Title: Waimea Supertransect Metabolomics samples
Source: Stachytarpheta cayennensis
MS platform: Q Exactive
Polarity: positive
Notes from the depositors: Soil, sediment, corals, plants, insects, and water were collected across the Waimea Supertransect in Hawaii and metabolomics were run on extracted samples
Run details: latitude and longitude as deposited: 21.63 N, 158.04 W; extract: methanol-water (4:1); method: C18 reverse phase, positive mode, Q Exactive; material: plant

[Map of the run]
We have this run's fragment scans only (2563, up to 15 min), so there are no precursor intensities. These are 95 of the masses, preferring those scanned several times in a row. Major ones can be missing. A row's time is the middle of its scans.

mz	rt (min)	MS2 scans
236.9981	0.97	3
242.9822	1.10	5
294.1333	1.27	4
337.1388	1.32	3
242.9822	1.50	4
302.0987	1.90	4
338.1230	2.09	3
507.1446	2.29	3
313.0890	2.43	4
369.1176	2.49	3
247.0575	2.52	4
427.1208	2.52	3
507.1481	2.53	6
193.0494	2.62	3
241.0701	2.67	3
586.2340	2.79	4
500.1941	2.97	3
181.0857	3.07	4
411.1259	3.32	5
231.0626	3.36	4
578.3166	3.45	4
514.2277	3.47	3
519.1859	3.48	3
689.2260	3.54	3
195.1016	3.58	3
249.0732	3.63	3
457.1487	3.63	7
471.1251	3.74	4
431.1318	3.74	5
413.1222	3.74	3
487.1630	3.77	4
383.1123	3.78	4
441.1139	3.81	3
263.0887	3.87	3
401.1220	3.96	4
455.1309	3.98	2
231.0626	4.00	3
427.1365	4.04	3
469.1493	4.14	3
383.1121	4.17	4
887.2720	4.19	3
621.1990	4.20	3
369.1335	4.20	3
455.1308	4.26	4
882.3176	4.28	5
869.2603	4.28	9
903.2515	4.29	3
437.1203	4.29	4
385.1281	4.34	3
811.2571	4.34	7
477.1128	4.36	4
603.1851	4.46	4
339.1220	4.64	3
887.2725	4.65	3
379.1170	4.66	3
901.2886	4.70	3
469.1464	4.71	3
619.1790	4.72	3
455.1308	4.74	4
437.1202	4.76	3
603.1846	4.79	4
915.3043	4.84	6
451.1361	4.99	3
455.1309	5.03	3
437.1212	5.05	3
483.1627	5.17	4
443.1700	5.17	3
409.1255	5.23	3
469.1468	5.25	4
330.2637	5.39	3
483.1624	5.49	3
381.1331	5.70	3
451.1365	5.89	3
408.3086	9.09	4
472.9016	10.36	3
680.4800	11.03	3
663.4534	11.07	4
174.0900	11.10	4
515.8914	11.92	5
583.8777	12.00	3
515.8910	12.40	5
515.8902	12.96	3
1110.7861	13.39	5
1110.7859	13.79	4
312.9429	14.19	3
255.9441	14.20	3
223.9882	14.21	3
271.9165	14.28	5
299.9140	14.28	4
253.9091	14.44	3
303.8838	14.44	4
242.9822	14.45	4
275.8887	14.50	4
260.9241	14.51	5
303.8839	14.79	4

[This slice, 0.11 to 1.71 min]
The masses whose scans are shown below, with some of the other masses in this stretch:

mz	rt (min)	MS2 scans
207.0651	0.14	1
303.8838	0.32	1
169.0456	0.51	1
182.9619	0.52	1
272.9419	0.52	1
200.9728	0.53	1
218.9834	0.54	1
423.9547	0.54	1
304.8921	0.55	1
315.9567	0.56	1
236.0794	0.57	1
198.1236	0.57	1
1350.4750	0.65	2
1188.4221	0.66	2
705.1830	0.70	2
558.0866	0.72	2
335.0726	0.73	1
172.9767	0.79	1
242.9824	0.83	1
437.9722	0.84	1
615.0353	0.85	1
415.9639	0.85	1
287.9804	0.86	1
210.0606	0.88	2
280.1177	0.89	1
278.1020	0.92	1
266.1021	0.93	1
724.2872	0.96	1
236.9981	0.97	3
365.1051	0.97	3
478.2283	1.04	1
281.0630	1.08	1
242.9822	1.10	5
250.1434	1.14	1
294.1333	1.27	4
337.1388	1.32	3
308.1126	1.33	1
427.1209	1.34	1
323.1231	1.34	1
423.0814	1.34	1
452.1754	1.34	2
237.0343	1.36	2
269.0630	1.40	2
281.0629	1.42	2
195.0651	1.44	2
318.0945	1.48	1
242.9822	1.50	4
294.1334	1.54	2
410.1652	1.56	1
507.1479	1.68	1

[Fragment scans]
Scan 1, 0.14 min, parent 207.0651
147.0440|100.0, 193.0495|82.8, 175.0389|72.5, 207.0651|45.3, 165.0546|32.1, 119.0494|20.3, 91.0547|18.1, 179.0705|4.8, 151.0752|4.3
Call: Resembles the [M+H-H2O]+ spectrum of IsoFerulic acid (COc1ccc(C=CC(=O)O)cc1O, m/z 177.0546); the precursor differs by +CH2O. That gives C11H11O4+. The link is tentative.
Peak formulas, by exact mass: 207.0651 C11H11O4+ precursor; 193.0495 C10H9O4+ (loss of CH2); 179.0705 C10H11O3+ (loss of CO); 175.0389 C10H7O3+ (loss of CH4O); 165.0546 C9H9O3+ (loss of C2H2O); 151.0752 C9H11O2+ (loss of C2O2); 147.0440 C9H7O2+ (loss of C2H4O2); 119.0494 C8H7O+ (loss of C3H4O3)

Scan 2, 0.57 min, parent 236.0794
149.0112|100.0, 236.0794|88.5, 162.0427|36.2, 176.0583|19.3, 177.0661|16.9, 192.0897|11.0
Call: The ion is C9H15KN3O2+. This ion alone may not settle the call. (p = 0.95).
Peak formulas, by exact mass: 236.0794 C9H15KN3O2+ precursor; 192.0897 C8H15KN3+ (loss of CO2); 176.0583 C7H11KN3+ (loss of C2H4O2); 162.0427 C6H9KN3+ (loss of C3H6O2); 149.0112 C5H6KN2O+ (loss of C4H9NO)

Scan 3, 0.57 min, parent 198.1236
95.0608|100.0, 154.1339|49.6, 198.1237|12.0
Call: The ion is C9H16N3O2+. (p = 0.98).
Candidates for C9H15N3O2 [M+H]+, with the chance of each: Hercynine, C[N+](C)(C)C(Cc1cnc[nH]1)C(=O)[O-] 28%; not listed 72%
Peak formulas, by exact mass: 198.1237 C9H16N3O2+ precursor; 154.1339 C8H16N3+ (loss of CO2); 95.0608 C5H7N2+ (loss of C4H9NO2)

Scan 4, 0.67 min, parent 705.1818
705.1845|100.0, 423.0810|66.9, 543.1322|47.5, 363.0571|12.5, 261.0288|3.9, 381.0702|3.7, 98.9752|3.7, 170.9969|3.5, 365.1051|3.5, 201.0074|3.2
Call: Tentative composition C27H38NaO20+. This scan alone may not settle the call.

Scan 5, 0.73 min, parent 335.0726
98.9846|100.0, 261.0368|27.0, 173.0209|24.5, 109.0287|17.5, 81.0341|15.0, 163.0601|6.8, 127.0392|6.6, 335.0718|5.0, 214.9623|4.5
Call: Ion C9H20O11P+, likely [M+H]+ of C9H19O11P; structure open. (p = 1.00).
Candidates for C9H19O11P [M+H]+, with the chance of each: Glycerylphosphoinositol, O=P(O)(OCC(O)CO)OC1C(O)C(O)C(O)C(O)C1O 39%; O=P(O)(OCC(O)CO)OC1OC(CO)C(O)C(O)C1O 4%; O=P(O)(OC(CO)CO)OC1C(O)C(O)C(O)C(O)C1O (in silico) 3%; not listed 54%
Peak formulas, by exact mass: 335.0718 C9H20O11P+ precursor; 261.0368 C6H14O9P+ (loss of C3H6O2); 173.0209 C3H10O6P+ (loss of C6H10O5); 163.0601 C6H11O5+ (loss of C3H9O6P); 127.0392 C6H7O3+; 109.0287 C6H5O2+; 98.9846 H4O4P+; 81.0341 C5H5O+

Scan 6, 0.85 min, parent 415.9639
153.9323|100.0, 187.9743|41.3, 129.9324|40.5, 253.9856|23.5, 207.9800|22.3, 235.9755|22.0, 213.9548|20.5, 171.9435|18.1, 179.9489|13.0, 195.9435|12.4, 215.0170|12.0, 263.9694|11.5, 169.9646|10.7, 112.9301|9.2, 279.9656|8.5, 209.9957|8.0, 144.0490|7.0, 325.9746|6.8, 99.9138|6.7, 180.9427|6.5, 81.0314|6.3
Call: Likely inorganic or metal-containing ion. (p = 0.80)

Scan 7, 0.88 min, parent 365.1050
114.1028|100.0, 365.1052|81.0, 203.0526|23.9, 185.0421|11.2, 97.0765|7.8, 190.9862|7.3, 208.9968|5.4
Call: Tentative composition C12H22NaO11+. This scan alone may not settle the call.

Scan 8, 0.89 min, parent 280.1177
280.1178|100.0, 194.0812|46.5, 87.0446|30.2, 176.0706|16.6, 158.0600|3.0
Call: The ion is C14H18NO5+. (p = 0.99).
Peak formulas, by exact mass: 280.1178 C14H18NO5+ precursor; 194.0812 C10H12NO3+ (loss of C4H6O2); 176.0706 C10H10NO2+ (loss of C4H8O3); 158.0600 C10H8NO+ (loss of C4H10O4); 87.0446 C4H7O2+ (loss of C10H11NO3)

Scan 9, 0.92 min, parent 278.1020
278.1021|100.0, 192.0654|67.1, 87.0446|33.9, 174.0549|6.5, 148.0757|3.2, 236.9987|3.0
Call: The ion is C14H16NO5+. (p = 0.99).
Peak formulas, by exact mass: 278.1021 C14H16NO5+ precursor; 192.0654 C10H10NO3+ (loss of C4H6O2); 174.0549 C10H8NO2+ (loss of C4H8O3); 148.0757 C9H10NO+ (loss of C5H6O4); 87.0446 C4H7O2+ (loss of C10H9NO3)

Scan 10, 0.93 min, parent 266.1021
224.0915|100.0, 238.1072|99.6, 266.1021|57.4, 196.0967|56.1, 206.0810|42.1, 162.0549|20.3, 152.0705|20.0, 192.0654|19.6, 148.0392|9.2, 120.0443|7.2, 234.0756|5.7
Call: Ion C13H16NO5+, likely [M+H]+ of C13H15NO5; structure open. (p = 0.71).
Peak formulas, by exact mass: 266.1021 C13H16NO5+ precursor; 238.1072 C12H16NO4+ (loss of CO); 234.0756 C12H12NO4+ (loss of CH4O); 224.0915 C11H14NO4+ (loss of C2H2O); 206.0810 C11H12NO3+ (loss of C2H4O2); 196.0967 C10H14NO3+ (loss of C3H2O2); 192.0654 C10H10NO3+ (loss of C3H6O2); 162.0549 C9H8NO2+ (loss of C4H8O3); 152.0705 C8H10NO2+ (loss of C5H6O3); 148.0392 C8H6NO2+ (loss of C5H10O3); 120.0443 C7H6NO+ (loss of C6H10O4)

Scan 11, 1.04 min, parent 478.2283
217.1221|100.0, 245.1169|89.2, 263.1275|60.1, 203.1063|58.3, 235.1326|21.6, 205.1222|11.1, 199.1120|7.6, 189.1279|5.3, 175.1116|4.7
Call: Ion C21H36NO11+, likely [M+NH4]+ of C21H32O11; structure open. (p = 0.95).
Peak formulas, by exact mass: 245.1169 C15H17O3+; 235.1326 C14H19O3+; 217.1221 C14H17O2+; 205.1222 C13H17O2+; 203.1063 C13H15O2+; 199.1120 C14H15O+; 189.1279 C13H17O+; 175.1116 C12H15O+

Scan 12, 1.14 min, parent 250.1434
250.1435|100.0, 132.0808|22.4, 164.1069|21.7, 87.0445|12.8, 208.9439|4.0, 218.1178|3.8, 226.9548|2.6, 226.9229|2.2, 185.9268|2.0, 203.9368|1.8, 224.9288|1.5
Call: The ion is C14H20NO3+. (p = 0.94).
Peak formulas, by exact mass: 250.1435 C14H20NO3+ precursor; 218.1178 C13H16NO2+ (loss of CH4O); 164.1069 C10H14NO+ (loss of C4H6O2); 132.0808 C9H10N+ (loss of C5H10O3); 87.0445 C4H7O2+ (loss of C10H13NO)

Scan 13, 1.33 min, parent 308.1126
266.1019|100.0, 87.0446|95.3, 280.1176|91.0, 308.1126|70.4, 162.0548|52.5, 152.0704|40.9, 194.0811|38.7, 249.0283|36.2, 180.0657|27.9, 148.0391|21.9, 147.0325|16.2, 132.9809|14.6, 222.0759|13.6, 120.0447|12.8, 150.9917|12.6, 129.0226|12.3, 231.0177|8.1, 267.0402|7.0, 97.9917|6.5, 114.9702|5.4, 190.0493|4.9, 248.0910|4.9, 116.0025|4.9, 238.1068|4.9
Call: Tentative composition C15H18NO6+. (p = 0.68).
Peak formulas, by exact mass: 308.1126 C15H18NO6+ precursor; 280.1176 C14H18NO5+ (loss of CO); 266.1019 C13H16NO5+ (loss of C2H2O); 238.1068 C12H16NO4+ (loss of C3H2O2); 222.0759 C11H12NO4+ (loss of C4H6O2); 194.0811 C10H12NO3+ (loss of C5H6O3); 190.0493 C10H8NO3+ (loss of C5H10O3); 180.0657 C9H10NO3+ (loss of C6H8O3); 162.0548 C9H8NO2+ (loss of C6H10O4); 152.0704 C8H10NO2+ (loss of C7H8O4); 148.0391 C8H6NO2+ (loss of C7H12O4); 147.0325 C8H5NO2+•; 120.0447 C7H6NO+ (loss of C8H12O5); 87.0446 C4H7O2+

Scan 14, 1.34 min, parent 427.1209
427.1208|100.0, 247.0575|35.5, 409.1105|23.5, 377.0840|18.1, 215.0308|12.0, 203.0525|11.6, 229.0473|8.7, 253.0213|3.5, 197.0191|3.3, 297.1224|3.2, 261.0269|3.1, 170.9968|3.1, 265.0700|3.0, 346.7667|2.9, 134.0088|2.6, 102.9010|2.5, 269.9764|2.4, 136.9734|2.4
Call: Tentatively Theviridoside, COC(=O)C1=COC(OC2OC(CO)C(O)C(O)C2O)C2C(CO)=CCC12O or a related isomer (C17H24O11, [M+Na]+). (p = 0.64).
Candidates for C17H24O11 [M+Na]+, with the chance of each: Theviridoside, COC(=O)C1=COC(OC2OC(CO)C(O)C(O)C2O)C2C(CO)=CCC12O 11%; 5,9-epi-7,8-didehydropenstemoside, COC(=O)C1=COC(OC2OC(CO)C(O)C(O)C2O)C2C(C)=CC(O)C12O 5%; not listed 84%
Peak formulas, by exact mass: 427.1208 C17H24NaO11+ precursor; 409.1105 C17H22NaO10+ (loss of H2O); 247.0575 C11H12NaO5+ (loss of C6H12O6); 229.0473 C11H10NaO4+ (loss of C6H14O7); 203.0525 C6H12NaO6+

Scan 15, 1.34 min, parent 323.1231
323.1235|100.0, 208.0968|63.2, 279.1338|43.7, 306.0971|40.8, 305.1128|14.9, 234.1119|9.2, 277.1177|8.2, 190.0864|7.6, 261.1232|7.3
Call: Ion C15H19N2O6+, likely [M+H]+ of C15H18N2O6; structure open. (p = 0.72).
Peak formulas, by exact mass: 323.1235 C15H19N2O6+ precursor; 306.0971 C15H16NO6+ (loss of NH3); 305.1128 C15H17N2O5+ (loss of H2O); 279.1338 C14H19N2O4+ (loss of CO2); 261.1232 C14H17N2O3+ (loss of CH2O3); 234.1119 C13H16NO3+ (loss of C2H3NO3); 208.0968 C11H14NO3+ (loss of C4H5NO3); 190.0864 C11H12NO2+ (loss of C4H7NO4)

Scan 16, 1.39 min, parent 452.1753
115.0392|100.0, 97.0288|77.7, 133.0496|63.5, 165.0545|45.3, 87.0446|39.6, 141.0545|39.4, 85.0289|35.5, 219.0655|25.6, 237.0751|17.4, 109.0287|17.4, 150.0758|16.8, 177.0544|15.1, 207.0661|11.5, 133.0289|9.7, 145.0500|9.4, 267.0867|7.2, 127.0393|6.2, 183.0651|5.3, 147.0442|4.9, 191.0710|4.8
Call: Tentatively COc1cc(OC2OC(COC3OCC(O)(CO)C3O)C(O)C(O)C2O)ccc1O or a related isomer (C18H26O12, [M+NH4]+). (p = 0.52).
Candidates for C18H26O12 [M+NH4]+, with the chance of each: COc1cc(OC2OC(COC3OCC(O)(CO)C3O)C(O)C(O)C2O)ccc1O 32%; COc1cc(OC2OC(CO)C(O)C(O)C2OC2OCC(O)(CO)C2O)ccc1O 5%; not listed 63%
Peak formulas, by exact mass: 219.0655 C12H11O4+; 207.0661 C11H11O4+; 191.0710 C11H11O3+; 183.0651 C9H11O4+; 177.0544 C10H9O3+; 165.0545 C9H9O3+; 150.0758 C5H12NO4+; 147.0442 C9H7O2+; 145.0500 C6H9O4+; 141.0545 C7H9O3+; 133.0496 C5H9O4+; 133.0289 C8H5O2+; 127.0393 C6H7O3+; 115.0392 C5H7O3+; 109.0287 C6H5O2+; 97.0288 C5H5O2+; 87.0446 C4H7O2+; 85.0289 C4H5O2+

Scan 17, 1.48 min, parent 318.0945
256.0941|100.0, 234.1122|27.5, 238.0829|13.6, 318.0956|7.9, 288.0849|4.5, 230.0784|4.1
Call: The ion is C14H17NNaO6+. This ion alone may not settle the call. (p = 0.96).
Peak formulas, by exact mass: 318.0956 C14H17NNaO6+ precursor; 288.0849 C13H15NNaO5+ (loss of CH2O); 256.0941 C13H15NNaO3+ (loss of CH2O3); 234.1122 C13H16NO3+ (loss of CHNaO3); 230.0784 C11H13NNaO3+ (loss of C3H4O3)

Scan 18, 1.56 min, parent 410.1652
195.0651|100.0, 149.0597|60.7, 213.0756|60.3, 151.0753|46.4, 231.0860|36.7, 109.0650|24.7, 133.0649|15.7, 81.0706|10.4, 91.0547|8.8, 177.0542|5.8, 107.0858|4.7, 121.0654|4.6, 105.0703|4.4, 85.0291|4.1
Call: Ion C16H28NO11+, likely [M+NH4]+ of C16H24O11; structure open. (p = 0.98).
Candidates for C16H24O11 [M+NH4]+, with the chance of each: CC1C(O)C2OC(=O)C3C(OC4OC(CO)C(O)C(O)C4O)OCC1(O)C23 22%; not listed 78%
Peak formulas, by exact mass: 231.0860 C10H15O6+ (loss of C6H13NO5); 213.0756 C10H13O5+ (loss of C6H15NO6); 195.0651 C10H11O4+; 177.0542 C10H9O3+; 151.0753 C9H11O2+; 149.0597 C9H9O2+; 133.0649 C9H9O+; 121.0654 C8H9O+; 109.0650 C7H9O+; 107.0858 C8H11+; 105.0703 C8H9+; 91.0547 C7H7+; 85.0291 C4H5O2+; 81.0706 C6H9+

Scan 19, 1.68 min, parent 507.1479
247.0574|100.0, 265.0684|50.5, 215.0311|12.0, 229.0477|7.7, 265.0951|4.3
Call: Tentative composition C22H28NaO12+. (p = 0.68).
Peak formulas, by exact mass: 265.0684 C11H14NaO6+; 247.0574 C11H12NaO5+; 229.0477 C11H10NaO4+; 215.0311 C10H8NaO4+

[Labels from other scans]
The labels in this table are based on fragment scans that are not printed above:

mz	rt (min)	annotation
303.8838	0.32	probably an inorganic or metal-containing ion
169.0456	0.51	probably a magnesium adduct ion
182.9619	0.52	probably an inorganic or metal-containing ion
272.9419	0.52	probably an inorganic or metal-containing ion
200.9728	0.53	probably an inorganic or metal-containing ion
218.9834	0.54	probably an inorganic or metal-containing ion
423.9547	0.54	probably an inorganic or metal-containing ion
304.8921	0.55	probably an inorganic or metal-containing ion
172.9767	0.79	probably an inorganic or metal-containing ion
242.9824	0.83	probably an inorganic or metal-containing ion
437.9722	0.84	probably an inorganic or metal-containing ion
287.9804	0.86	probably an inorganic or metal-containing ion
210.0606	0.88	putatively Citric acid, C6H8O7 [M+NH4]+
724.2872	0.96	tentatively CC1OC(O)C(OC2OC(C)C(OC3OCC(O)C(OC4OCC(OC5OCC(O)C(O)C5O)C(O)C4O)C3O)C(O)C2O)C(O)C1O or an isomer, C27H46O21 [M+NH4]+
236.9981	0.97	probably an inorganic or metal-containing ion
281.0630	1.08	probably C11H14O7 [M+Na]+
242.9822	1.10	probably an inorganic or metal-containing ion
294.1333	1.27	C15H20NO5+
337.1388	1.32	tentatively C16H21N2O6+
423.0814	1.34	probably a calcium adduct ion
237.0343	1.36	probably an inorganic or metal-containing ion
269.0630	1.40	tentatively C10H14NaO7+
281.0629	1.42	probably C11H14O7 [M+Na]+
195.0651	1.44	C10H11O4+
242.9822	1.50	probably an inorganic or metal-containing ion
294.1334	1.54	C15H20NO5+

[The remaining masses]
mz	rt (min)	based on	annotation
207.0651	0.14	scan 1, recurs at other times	C11H11O4+ (perhaps background, or a peak's tail)
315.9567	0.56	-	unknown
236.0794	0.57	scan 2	probably C9H15KN3O2+
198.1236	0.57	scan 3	C9H16N3O2+
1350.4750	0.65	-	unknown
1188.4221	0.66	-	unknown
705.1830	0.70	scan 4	tentatively C27H38NaO20+
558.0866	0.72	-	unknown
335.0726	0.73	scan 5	probably C9H19O11P [M+H]+
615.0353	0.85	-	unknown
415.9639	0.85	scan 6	probably an inorganic or metal-containing ion
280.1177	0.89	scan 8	C14H18NO5+
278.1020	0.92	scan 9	C14H16NO5+
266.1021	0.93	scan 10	probably C13H15NO5 [M+H]+
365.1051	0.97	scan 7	tentatively C12H22NaO11+
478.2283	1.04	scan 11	probably C21H32O11 [M+NH4]+
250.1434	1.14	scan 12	C14H20NO3+
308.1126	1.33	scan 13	tentatively C15H18NO6+
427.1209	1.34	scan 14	tentatively Theviridoside or an isomer, C17H24O11 [M+Na]+
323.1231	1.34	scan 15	probably C15H18N2O6 [M+H]+
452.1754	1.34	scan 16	tentatively COc1cc(OC2OC(COC3OCC(O)(CO)C3O)C(O)C(O)C2O)ccc1O or an isomer, C18H26O12 [M+NH4]+
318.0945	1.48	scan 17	probably C14H17NNaO6+
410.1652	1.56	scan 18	probably C16H24O11 [M+NH4]+
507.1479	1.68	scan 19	tentatively C22H28NaO12+